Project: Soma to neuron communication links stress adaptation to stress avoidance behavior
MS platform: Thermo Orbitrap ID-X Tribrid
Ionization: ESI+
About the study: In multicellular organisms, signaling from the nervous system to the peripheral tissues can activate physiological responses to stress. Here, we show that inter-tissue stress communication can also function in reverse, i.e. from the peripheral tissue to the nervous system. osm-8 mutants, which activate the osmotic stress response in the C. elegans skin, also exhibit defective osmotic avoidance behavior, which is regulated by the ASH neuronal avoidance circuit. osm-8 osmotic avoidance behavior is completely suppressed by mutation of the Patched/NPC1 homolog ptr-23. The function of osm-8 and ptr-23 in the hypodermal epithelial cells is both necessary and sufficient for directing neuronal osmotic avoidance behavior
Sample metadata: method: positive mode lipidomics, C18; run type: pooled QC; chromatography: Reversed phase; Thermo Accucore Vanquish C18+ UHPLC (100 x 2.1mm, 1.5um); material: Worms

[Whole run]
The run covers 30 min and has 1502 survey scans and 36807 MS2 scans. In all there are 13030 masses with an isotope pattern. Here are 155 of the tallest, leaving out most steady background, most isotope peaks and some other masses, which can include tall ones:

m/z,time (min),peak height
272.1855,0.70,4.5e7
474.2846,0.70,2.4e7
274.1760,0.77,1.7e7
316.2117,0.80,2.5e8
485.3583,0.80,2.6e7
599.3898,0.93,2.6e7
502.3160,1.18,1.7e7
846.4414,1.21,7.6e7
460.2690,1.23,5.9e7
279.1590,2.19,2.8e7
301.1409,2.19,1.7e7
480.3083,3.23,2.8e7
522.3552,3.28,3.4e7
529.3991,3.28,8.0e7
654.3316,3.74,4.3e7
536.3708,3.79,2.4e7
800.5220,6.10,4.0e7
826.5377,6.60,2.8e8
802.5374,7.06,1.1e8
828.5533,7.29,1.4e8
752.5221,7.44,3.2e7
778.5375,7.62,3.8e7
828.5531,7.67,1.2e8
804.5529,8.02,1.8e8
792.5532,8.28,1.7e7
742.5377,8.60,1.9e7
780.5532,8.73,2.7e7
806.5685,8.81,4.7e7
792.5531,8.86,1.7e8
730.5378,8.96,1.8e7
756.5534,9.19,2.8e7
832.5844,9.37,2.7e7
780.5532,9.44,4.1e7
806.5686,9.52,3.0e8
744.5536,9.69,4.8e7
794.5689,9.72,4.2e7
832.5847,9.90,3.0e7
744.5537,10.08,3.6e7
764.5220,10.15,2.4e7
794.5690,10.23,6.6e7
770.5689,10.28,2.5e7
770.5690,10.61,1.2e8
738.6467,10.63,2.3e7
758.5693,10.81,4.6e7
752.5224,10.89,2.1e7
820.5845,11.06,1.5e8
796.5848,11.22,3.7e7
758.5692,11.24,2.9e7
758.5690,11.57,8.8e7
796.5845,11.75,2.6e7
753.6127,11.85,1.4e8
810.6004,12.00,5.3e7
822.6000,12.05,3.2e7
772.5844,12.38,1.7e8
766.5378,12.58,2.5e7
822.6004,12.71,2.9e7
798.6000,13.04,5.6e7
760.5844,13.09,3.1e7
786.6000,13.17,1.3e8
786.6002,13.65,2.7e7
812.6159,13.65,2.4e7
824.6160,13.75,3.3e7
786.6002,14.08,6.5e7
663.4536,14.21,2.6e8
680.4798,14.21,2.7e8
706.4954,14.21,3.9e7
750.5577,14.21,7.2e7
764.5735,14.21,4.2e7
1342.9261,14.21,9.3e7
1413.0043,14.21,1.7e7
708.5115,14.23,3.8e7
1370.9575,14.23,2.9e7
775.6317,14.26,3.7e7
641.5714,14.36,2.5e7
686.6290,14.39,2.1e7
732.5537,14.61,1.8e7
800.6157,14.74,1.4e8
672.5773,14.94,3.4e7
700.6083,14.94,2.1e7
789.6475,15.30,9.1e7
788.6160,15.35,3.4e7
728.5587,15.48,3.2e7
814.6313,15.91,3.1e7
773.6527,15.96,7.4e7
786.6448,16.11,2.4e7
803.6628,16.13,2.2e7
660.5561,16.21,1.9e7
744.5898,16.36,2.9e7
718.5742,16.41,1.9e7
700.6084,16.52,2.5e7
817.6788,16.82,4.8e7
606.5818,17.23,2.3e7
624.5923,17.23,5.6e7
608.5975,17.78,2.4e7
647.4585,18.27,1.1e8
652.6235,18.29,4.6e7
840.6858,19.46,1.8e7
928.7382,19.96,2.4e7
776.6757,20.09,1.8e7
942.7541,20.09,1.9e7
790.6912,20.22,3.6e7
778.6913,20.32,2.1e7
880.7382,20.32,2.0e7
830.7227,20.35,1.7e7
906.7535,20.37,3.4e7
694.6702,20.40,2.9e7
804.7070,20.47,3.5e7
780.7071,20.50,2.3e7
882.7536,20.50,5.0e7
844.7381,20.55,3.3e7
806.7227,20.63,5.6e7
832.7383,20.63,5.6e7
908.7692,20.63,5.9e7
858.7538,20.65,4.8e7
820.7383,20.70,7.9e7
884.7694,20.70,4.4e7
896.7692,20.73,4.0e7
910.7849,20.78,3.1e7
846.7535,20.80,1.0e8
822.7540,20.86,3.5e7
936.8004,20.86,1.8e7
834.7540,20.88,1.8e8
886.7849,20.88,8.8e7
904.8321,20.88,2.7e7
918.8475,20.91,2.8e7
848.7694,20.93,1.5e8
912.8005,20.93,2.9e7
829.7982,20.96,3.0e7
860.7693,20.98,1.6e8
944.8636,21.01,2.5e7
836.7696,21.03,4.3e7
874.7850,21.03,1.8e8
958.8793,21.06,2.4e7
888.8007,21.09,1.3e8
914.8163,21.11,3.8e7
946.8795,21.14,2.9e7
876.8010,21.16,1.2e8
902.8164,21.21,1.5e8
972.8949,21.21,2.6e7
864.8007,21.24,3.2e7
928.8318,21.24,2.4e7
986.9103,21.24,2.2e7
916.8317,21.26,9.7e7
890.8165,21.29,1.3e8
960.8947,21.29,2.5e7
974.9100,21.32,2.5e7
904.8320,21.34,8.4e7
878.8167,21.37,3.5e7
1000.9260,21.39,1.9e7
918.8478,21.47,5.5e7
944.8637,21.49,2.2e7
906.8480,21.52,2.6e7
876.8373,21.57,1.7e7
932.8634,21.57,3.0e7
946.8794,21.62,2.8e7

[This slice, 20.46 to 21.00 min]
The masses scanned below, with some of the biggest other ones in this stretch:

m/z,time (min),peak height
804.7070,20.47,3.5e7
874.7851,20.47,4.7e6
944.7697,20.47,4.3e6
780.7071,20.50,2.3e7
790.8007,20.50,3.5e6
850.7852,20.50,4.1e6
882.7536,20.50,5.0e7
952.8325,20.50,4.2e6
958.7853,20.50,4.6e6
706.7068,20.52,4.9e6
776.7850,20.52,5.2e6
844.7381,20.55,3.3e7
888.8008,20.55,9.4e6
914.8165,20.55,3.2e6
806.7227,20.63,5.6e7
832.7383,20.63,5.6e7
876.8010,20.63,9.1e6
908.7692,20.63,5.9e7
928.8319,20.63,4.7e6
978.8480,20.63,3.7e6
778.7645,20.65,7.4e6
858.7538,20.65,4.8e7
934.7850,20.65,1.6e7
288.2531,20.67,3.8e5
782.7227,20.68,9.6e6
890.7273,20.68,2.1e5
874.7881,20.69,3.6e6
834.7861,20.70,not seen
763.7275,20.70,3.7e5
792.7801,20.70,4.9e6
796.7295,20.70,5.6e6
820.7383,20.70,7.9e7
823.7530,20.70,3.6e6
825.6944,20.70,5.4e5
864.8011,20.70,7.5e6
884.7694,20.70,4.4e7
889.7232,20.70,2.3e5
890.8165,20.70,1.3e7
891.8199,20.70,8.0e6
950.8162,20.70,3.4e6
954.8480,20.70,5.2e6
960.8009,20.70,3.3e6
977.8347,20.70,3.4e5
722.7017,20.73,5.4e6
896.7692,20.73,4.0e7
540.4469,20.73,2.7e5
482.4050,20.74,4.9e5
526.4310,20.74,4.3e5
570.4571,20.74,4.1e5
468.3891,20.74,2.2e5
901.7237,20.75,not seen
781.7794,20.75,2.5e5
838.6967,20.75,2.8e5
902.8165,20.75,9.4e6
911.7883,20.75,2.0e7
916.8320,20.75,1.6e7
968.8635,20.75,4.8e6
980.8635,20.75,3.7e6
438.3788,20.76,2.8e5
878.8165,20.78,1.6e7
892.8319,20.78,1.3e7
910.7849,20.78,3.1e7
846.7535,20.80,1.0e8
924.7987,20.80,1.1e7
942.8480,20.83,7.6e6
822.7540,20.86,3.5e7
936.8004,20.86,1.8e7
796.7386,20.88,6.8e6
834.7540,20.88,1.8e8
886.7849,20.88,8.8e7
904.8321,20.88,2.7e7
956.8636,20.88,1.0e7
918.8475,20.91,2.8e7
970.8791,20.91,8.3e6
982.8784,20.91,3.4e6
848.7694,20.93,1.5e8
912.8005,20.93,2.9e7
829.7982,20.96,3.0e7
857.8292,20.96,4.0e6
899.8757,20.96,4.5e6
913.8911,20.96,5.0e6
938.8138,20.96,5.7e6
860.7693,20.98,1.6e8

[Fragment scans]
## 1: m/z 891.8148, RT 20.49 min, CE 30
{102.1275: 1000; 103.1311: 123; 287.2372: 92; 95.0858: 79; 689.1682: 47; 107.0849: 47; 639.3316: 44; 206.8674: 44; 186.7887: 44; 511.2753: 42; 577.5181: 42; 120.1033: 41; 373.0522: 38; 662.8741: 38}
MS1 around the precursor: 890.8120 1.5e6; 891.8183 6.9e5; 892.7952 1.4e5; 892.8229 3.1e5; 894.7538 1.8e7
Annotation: Best ion formula, uncertain: C55H107N2O6+. Another ion of the same compound would help confirm this.
Peaks: m/z 95.0858 C7H11+; m/z 102.1275 C6H16N+; m/z 107.0849 C8H11+; m/z 287.2372 C20H31O+; m/z 577.5181 C37H69O4+

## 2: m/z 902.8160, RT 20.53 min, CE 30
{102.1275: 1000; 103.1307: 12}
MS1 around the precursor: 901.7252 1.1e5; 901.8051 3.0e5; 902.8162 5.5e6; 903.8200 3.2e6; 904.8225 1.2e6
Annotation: Ion formula C57H108NO6+; adduct and structure open.

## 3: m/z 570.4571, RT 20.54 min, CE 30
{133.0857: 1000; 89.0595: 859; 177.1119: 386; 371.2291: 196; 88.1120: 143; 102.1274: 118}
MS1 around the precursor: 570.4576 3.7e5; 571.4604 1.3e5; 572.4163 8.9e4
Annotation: C29H64NO9+; most likely C29H60O9 as [M+NH4]+. No structure assigned. Likely class: Organooxygen compounds.
Peaks: m/z 89.0595 C4H9O2+; m/z 133.0857 C6H13O3+; m/z 177.1119 C8H17O4+
Possible structures for C29H60O9 [M+NH4]+ (probability): 26% CCCCCCCCCCCC(C)OCCOCCOCCOCCOCCOCCOCCOCCO; 14% CCCCCCCCCCCCCOCCOCCOCCOCCOCCOCCOCCOCCO; 4% CCCCCCCCCCC(CC)OCCOCCOCCOCCOCCOCCOCCOCCO (in silico); 3% CCCCCCC(CCCCCC)OCCOCCOCCOCCOCCOCCOCCOCCO (in silico); 53% none of these

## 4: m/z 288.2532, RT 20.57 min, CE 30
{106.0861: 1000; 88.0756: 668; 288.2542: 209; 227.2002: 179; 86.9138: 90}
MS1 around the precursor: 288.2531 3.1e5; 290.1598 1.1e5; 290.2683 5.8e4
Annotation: [M+H]+ of C16H33NO3: Lauryl diethanolamide, CCCCCCCCCCCC(=O)N(CCO)CCO, or an isomer much like it. Likely class: Fatty Acyls.
Peaks: m/z 88.0756 C4H10NO+; m/z 106.0861 C4H12NO2+; m/z 227.2002 C14H27O2+ (C2H7NO lost); m/z 288.2542 precursor
Possible structures for C16H33NO3 [M+H]+ (probability): 16% Lauryl diethanolamide, CCCCCCCCCCCC(=O)N(CCO)CCO; 84% none of these

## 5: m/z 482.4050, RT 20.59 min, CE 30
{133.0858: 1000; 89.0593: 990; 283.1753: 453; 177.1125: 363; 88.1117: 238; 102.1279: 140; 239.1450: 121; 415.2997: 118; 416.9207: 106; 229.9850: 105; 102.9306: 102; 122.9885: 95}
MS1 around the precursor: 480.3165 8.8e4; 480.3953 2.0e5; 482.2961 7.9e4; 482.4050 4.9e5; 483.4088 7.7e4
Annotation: Ion formula C25H56NO7+; adduct and structure open. Likely class: Organooxygen compounds.
Peaks: m/z 283.1753 C12H27O7+

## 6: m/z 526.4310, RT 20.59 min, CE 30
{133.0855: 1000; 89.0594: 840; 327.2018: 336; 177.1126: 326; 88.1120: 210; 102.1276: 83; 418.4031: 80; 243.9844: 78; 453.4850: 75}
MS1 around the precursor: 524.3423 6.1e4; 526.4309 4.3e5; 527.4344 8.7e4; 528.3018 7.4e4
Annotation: Ion formula C27H60NO8+; adduct and structure open. Likely class: Organooxygen compounds.

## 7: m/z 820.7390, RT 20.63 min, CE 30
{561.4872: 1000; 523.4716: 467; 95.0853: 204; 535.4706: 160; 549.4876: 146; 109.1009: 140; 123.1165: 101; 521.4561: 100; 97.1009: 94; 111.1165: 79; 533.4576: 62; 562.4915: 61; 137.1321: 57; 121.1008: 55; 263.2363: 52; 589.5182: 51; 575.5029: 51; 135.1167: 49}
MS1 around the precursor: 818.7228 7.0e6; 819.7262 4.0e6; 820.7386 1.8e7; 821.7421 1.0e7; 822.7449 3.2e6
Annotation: triacylglycerol; TG 48:2; C51H94O6; [M+NH4]+.
Peaks: m/z 95.0853 C7H11+; m/z 97.1009 C7H13+; m/z 109.1009 C8H13+; m/z 111.1165 C8H15+; m/z 121.1008 C9H13+; m/z 123.1165 C9H15+; m/z 135.1167 C10H15+; m/z 137.1321 C10H17+; m/z 263.2363 C18H31O+; m/z 521.4561 C33H61O4+; m/z 523.4716 C33H63O4+; m/z 535.4706 C34H63O4+; m/z 549.4876 C35H65O4+; m/z 561.4872 C36H65O4+; m/z 575.5029 C37H67O4+; m/z 589.5182 C38H69O4+

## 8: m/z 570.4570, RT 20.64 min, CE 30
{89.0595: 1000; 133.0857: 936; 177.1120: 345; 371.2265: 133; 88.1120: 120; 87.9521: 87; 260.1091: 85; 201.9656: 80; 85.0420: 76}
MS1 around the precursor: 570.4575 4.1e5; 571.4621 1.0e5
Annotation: C29H64NO9+; most likely C29H60O9 as [M+NH4]+. No structure assigned. Likely class: Organooxygen compounds.
Peaks: m/z 89.0595 C4H9O2+; m/z 133.0857 C6H13O3+; m/z 177.1120 C8H17O4+; m/z 371.2265 C16H35O9+
Possible structures for C29H60O9 [M+NH4]+ (probability): 26% CCCCCCCCCCCC(C)OCCOCCOCCOCCOCCOCCOCCOCCO; 14% CCCCCCCCCCCCCOCCOCCOCCOCCOCCOCCOCCOCCO; 4% CCCCCCCCCCC(CC)OCCOCCOCCOCCOCCOCCOCCOCCO (in silico); 3% CCCCCCC(CCCCCC)OCCOCCOCCOCCOCCOCCOCCOCCO (in silico); 53% none of these

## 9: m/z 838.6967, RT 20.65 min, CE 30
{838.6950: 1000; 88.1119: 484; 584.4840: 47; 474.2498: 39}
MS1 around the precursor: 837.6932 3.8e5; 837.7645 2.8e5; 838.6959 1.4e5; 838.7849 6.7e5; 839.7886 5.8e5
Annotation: Ion formula C52H94NaO6+; adduct and structure open. The selected precursor is its M+1 isotope peak. The spectrum may be mixed.

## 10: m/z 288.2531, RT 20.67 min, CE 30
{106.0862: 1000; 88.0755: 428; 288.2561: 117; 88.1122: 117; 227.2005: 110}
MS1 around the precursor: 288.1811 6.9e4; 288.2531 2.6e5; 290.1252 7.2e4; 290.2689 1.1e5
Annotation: [M+H]+ of C16H33NO3: Lauryl diethanolamide, CCCCCCCCCCCC(=O)N(CCO)CCO, or an isomer much like it. Likely class: Fatty Acyls.
Peaks: m/z 88.0755 C4H10NO+; m/z 88.1122 C5H14N+; m/z 106.0862 C4H12NO2+; m/z 227.2005 C14H27O2+ (C2H7NO lost); m/z 288.2561 precursor
Possible structures for C16H33NO3 [M+H]+ (probability): 16% Lauryl diethanolamide, CCCCCCCCCCCC(=O)N(CCO)CCO; 84% none of these

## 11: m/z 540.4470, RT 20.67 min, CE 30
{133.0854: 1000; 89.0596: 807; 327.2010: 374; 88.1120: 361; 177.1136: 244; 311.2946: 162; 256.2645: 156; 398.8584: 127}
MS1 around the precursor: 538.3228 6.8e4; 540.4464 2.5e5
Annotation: Ion formula C28H62NO8+; adduct and structure open. Likely class: Organooxygen compounds.
Peaks: m/z 327.2010 C14H31O8+

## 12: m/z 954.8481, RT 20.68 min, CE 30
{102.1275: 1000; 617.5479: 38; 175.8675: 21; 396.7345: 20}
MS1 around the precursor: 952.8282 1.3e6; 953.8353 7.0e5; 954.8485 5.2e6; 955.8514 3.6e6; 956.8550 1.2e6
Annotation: Ion formula C61H112NO6+; adduct and structure open. Likely class: Glycerolipids.

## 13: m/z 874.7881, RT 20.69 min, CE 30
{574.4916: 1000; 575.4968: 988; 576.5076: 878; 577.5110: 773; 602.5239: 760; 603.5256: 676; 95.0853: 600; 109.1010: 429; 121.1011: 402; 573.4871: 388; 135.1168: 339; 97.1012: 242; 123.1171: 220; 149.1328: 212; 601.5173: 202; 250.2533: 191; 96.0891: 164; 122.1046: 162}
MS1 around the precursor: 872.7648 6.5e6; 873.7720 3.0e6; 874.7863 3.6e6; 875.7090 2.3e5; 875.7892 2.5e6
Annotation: Ion formula C55H104NO6+; adduct and structure open.

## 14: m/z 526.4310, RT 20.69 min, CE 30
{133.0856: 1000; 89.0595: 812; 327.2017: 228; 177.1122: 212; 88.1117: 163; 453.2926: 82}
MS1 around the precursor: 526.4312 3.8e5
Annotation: C27H60NO8+; most likely C27H56O8 as [M+NH4]+. No structure assigned. Likely class: Organooxygen compounds.
Peaks: m/z 327.2017 C14H31O8+
Possible structures for C27H56O8 [M+NH4]+ (probability): 19% CCCCCCCCCCCCCOCCOCCOCCOCCOCCOCCOCCO; 10% CCCCCCCCCCCC(C)OCCOCCOCCOCCOCCOCCOCCO (in silico); 71% none of these

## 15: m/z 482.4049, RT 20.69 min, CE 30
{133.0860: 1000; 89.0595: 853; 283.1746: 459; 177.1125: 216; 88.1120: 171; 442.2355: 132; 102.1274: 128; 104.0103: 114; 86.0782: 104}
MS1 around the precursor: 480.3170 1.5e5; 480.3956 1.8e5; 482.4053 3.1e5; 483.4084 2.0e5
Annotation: Fragments with one fitting formula: 133.0860 C6H13O3+, 102.1274 C6H16N+, 89.0595 C4H9O2+, 88.1120 C5H14N+. Possible markers: 133.0860 (polyethylene glycol unit), 89.0595 (polyethylene glycol unit).

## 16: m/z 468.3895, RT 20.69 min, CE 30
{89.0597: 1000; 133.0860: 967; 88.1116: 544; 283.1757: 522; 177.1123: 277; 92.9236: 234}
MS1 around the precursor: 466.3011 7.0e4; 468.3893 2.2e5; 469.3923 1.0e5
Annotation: Ion formula C24H54NO7+; adduct and structure open. Likely class: Organooxygen compounds.

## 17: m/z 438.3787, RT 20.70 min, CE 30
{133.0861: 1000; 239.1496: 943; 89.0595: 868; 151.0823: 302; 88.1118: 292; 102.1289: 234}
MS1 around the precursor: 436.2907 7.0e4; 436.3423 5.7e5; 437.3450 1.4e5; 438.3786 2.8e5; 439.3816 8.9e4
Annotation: Ion formula C23H52NO6+; adduct and structure open. Likely class: Organooxygen compounds.

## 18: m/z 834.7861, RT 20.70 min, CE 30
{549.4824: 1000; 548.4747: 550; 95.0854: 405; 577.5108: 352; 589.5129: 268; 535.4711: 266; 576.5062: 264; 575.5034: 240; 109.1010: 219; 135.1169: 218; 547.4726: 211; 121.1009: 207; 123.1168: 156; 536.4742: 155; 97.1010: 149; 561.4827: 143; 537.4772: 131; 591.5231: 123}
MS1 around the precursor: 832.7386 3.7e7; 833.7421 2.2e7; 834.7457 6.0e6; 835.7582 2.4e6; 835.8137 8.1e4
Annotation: Fragments with one fitting formula: 135.1169 C10H15+, 123.1168 C9H15+, 121.1009 C9H13+, 109.1010 C8H13+, 97.1010 C7H13+, 95.0854 C7H11+.

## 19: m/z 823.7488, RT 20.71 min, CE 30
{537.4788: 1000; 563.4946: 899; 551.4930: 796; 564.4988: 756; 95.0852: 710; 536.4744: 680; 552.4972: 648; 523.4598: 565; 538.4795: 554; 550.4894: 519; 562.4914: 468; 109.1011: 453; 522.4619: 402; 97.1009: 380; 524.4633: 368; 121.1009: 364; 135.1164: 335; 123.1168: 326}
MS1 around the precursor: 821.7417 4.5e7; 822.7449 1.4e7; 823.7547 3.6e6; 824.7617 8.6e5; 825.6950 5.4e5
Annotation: Ion formula C50H99N2O6+; adduct and structure open. Another ion of the same compound would help confirm this.
Peaks: m/z 95.0852 C7H11+; m/z 97.1009 C7H13+; m/z 109.1011 C8H13+; m/z 121.1009 C9H13+; m/z 123.1168 C9H15+; m/z 135.1164 C10H15+; m/z 552.4972 C34H66NO4+; m/z 564.4988 C35H66NO4+

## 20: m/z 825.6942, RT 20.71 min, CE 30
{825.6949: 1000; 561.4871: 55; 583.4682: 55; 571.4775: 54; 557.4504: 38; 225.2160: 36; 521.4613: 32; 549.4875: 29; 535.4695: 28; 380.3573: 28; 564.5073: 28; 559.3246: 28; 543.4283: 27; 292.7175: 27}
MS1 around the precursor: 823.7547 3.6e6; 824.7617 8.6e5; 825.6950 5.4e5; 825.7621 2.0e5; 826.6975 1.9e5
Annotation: Elutes with scan 7, and the two masses fit one molecule, C51H94O6, as [M+NH4]+ there and [M+Na]+ here. So this ion is probably C51H94NaO6+.

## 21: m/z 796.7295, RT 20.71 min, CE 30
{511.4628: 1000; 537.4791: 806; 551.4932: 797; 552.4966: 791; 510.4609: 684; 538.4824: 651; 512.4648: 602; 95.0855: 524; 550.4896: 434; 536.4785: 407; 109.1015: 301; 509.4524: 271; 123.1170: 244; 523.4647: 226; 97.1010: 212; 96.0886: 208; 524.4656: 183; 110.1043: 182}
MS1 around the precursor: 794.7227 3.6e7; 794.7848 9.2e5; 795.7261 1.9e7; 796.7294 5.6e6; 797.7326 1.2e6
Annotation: Best ion formula, uncertain: C49H96NO6+. The selected precursor is its M+2 isotope peak.

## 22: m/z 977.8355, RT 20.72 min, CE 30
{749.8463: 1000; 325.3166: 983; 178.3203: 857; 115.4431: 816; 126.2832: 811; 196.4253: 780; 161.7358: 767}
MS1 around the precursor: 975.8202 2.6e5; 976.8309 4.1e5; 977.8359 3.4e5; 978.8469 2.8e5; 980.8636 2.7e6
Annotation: Best ion formula, uncertain: C63H110NO6+. The selected precursor is its M+1 isotope peak.

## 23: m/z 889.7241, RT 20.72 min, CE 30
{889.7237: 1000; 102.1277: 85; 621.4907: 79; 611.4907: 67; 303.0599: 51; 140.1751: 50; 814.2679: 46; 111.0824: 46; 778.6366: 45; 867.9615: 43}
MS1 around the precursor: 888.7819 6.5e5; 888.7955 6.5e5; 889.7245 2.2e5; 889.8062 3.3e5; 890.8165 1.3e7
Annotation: Ion formula C56H98NaO6+; adduct and structure open. Another ion of the same compound would help confirm this. The spectrum may be mixed.

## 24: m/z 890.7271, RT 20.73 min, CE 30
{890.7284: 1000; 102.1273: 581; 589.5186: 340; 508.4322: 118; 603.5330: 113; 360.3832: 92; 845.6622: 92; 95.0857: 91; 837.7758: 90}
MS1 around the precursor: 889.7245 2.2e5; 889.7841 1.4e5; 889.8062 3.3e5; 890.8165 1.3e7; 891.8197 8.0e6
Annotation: Fragments with one fitting formula: 102.1273 C6H16N+, 95.0857 C7H11+. The spectrum may be mixed.

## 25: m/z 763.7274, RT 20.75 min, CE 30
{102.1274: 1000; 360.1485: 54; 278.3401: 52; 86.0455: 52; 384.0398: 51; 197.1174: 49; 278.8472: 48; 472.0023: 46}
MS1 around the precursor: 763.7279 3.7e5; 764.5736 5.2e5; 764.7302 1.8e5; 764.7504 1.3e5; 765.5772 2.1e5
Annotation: Best ion formula, uncertain: C48H95N2O4+. Another ion of the same compound would help confirm this.
Peaks: m/z 102.1274 C6H16N+; m/z 197.1174 C11H17O3+

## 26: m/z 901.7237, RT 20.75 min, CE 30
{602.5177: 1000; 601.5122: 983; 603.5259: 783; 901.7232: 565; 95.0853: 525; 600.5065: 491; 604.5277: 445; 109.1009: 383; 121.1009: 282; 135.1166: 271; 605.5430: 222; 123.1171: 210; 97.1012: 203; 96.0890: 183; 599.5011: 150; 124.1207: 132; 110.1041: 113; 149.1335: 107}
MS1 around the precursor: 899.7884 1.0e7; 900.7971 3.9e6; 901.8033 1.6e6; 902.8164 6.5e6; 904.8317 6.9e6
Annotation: C57H98NaO6+; most likely C57H98O6 as [M+Na]+. No structure assigned.

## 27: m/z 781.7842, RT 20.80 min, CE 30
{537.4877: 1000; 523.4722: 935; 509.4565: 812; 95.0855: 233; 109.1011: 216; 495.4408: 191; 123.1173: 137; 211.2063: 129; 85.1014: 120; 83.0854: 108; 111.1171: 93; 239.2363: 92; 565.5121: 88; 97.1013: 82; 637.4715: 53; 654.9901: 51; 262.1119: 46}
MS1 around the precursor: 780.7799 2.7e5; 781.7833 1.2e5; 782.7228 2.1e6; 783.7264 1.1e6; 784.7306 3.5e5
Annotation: Best ion formula, uncertain: C50H102NO4+. The selected precursor is its M+1 isotope peak.

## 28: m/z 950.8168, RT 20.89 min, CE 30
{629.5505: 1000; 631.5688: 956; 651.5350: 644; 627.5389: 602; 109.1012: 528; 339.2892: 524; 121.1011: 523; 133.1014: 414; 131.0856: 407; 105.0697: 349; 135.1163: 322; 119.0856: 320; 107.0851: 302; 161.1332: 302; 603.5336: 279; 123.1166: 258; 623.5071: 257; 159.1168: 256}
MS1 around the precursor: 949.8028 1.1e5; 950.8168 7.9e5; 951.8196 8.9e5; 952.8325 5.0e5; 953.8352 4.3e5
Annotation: Ion formula C61H108NO6+; adduct and structure open. Likely class: Glycerolipids.
Peaks: m/z 105.0697 C8H9+; m/z 107.0851 C8H11+; m/z 109.1012 C8H13+; m/z 119.0856 C9H11+; m/z 121.1011 C9H13+; m/z 123.1166 C9H15+; m/z 131.0856 C10H11+; m/z 133.1014 C10H13+; m/z 135.1163 C10H15+; m/z 159.1168 C12H15+; m/z 339.2892 C21H39O3+; m/z 603.5336 C39H71O4+; m/z 629.5505 C41H73O4+; m/z 631.5688 C44H73NO+•; m/z 651.5350 C43H71O4+

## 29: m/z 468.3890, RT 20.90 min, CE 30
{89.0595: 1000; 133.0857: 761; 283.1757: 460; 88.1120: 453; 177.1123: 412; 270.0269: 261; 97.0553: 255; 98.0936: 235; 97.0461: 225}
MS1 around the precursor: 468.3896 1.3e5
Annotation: Best ion formula, uncertain: C24H54NO7+. Likely class: Organooxygen compounds.

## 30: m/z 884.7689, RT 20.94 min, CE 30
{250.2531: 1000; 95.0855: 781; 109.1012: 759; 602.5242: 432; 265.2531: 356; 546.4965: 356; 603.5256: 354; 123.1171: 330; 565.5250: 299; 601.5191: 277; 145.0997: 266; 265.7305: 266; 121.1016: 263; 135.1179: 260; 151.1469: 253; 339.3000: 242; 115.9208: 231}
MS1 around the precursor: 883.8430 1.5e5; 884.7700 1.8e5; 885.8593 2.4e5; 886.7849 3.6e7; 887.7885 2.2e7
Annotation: Best ion formula, uncertain: C56H102NO6+. Likely class: Glycerolipids.
Peaks: m/z 95.0855 C7H11+; m/z 109.1012 C8H13+; m/z 121.1016 C9H13+; m/z 123.1171 C9H15+; m/z 151.1469 C11H19+; m/z 250.2531 C17H32N+; m/z 265.2531 C18H33O+; m/z 601.5191 C39H69O4+; m/z 602.5242 C39H70O4+•

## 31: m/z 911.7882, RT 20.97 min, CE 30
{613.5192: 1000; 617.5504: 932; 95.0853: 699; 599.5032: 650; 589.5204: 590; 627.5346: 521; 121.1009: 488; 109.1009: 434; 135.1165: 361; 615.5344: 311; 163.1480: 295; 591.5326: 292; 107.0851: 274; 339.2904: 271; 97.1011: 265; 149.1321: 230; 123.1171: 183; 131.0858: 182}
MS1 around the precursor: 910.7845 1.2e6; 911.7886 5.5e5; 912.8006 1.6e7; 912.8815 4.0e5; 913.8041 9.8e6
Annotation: Ion formula C58H104NO6+; adduct and structure open. Likely class: Glycerolipids. The selected precursor is its M+1 isotope peak.

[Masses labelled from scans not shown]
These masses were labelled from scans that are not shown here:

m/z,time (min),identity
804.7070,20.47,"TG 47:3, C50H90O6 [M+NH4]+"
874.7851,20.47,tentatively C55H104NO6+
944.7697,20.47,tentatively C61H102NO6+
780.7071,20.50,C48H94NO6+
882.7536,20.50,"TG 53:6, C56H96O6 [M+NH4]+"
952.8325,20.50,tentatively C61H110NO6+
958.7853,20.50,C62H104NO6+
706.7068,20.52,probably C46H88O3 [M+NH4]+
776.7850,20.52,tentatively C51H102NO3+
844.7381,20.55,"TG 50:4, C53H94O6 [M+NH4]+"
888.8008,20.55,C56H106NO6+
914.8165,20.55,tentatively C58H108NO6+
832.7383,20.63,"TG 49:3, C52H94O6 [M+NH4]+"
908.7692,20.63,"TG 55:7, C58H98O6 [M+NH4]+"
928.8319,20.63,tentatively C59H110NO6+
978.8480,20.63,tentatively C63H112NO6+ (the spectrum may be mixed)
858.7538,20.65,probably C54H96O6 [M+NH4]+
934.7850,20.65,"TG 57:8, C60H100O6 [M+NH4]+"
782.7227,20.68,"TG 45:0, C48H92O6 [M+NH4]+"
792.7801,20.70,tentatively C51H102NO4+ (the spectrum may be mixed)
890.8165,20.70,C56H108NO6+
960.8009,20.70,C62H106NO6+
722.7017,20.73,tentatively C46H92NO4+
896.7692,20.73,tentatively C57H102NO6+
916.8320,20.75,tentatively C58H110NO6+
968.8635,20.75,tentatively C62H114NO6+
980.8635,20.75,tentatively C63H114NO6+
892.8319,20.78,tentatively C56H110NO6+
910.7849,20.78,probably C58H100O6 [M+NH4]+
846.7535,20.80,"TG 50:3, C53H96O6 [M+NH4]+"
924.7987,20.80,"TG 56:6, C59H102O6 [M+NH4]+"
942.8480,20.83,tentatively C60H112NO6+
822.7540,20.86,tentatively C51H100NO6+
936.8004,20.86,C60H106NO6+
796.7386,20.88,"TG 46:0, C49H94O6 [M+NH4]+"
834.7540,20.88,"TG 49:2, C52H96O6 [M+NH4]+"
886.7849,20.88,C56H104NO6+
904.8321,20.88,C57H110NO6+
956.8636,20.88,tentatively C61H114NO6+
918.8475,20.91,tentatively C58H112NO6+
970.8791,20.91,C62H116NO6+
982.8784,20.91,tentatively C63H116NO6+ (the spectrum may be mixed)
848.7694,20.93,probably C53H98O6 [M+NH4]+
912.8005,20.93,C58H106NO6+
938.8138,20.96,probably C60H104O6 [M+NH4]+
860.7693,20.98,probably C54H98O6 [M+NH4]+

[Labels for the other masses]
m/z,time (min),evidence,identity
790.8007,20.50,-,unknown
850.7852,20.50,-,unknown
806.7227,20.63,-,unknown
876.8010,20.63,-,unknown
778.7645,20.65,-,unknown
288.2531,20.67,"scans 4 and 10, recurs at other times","Lauryl diethanolamide or an isomer, C16H33NO3 [M+H]+, usually a lab contaminant (perhaps background, or a peak's tail)"
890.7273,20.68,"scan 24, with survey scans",probably an isotope peak of 889.7232
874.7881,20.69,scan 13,probably C55H104NO6+
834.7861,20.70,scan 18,unknown
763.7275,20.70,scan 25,tentatively C48H95N2O4+
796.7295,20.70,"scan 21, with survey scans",probably an isotope peak of 794.7227
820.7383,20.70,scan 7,"TG 48:2, C51H94O6 [M+NH4]+"
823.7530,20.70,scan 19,probably C50H99N2O6+
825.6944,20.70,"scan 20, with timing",probably [M+Na]+ of the molecule that gives 820.7383 (TG 48:2)
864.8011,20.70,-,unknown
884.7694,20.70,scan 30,tentatively C56H102NO6+
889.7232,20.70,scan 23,probably C56H98NaO6+ (the spectrum may be mixed)
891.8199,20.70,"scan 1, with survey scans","probably an isotope peak of 890.8165, and not the ion that its scan alone suggests"
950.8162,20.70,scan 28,C61H108NO6+
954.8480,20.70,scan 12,C61H112NO6+
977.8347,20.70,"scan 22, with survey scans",probably an isotope peak of 976.8309
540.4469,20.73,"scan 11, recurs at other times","C28H62NO8+ (perhaps background, or a peak's tail)"
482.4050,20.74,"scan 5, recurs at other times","C25H56NO7+ (perhaps background, or a peak's tail)"
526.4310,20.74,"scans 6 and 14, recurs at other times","probably C27H56O8 [M+NH4]+ (perhaps background, or a peak's tail)"
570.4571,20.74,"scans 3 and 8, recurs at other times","probably C29H60O9 [M+NH4]+ (perhaps background, or a peak's tail)"
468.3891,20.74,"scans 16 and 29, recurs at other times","C24H54NO7+ (perhaps background, or a peak's tail)"
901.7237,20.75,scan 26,"probably C57H98O6 [M+Na]+ (not in the survey scan, so doubtful)"
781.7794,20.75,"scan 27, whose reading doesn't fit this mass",unknown
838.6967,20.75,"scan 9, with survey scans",probably an isotope peak of 837.6929
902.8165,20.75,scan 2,C57H108NO6+
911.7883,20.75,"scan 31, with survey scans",probably an isotope peak of 910.7849
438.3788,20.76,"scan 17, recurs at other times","C23H52NO6+ (perhaps background, or a peak's tail)"
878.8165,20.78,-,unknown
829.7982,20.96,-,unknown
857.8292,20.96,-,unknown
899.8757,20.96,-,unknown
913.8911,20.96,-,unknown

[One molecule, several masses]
- At 20.70 min, 2 masses probably come from one molecule, TG 48:2 (C51H94O6): 820.7383 [M+NH4]+ and 825.6944 [M+Na]+.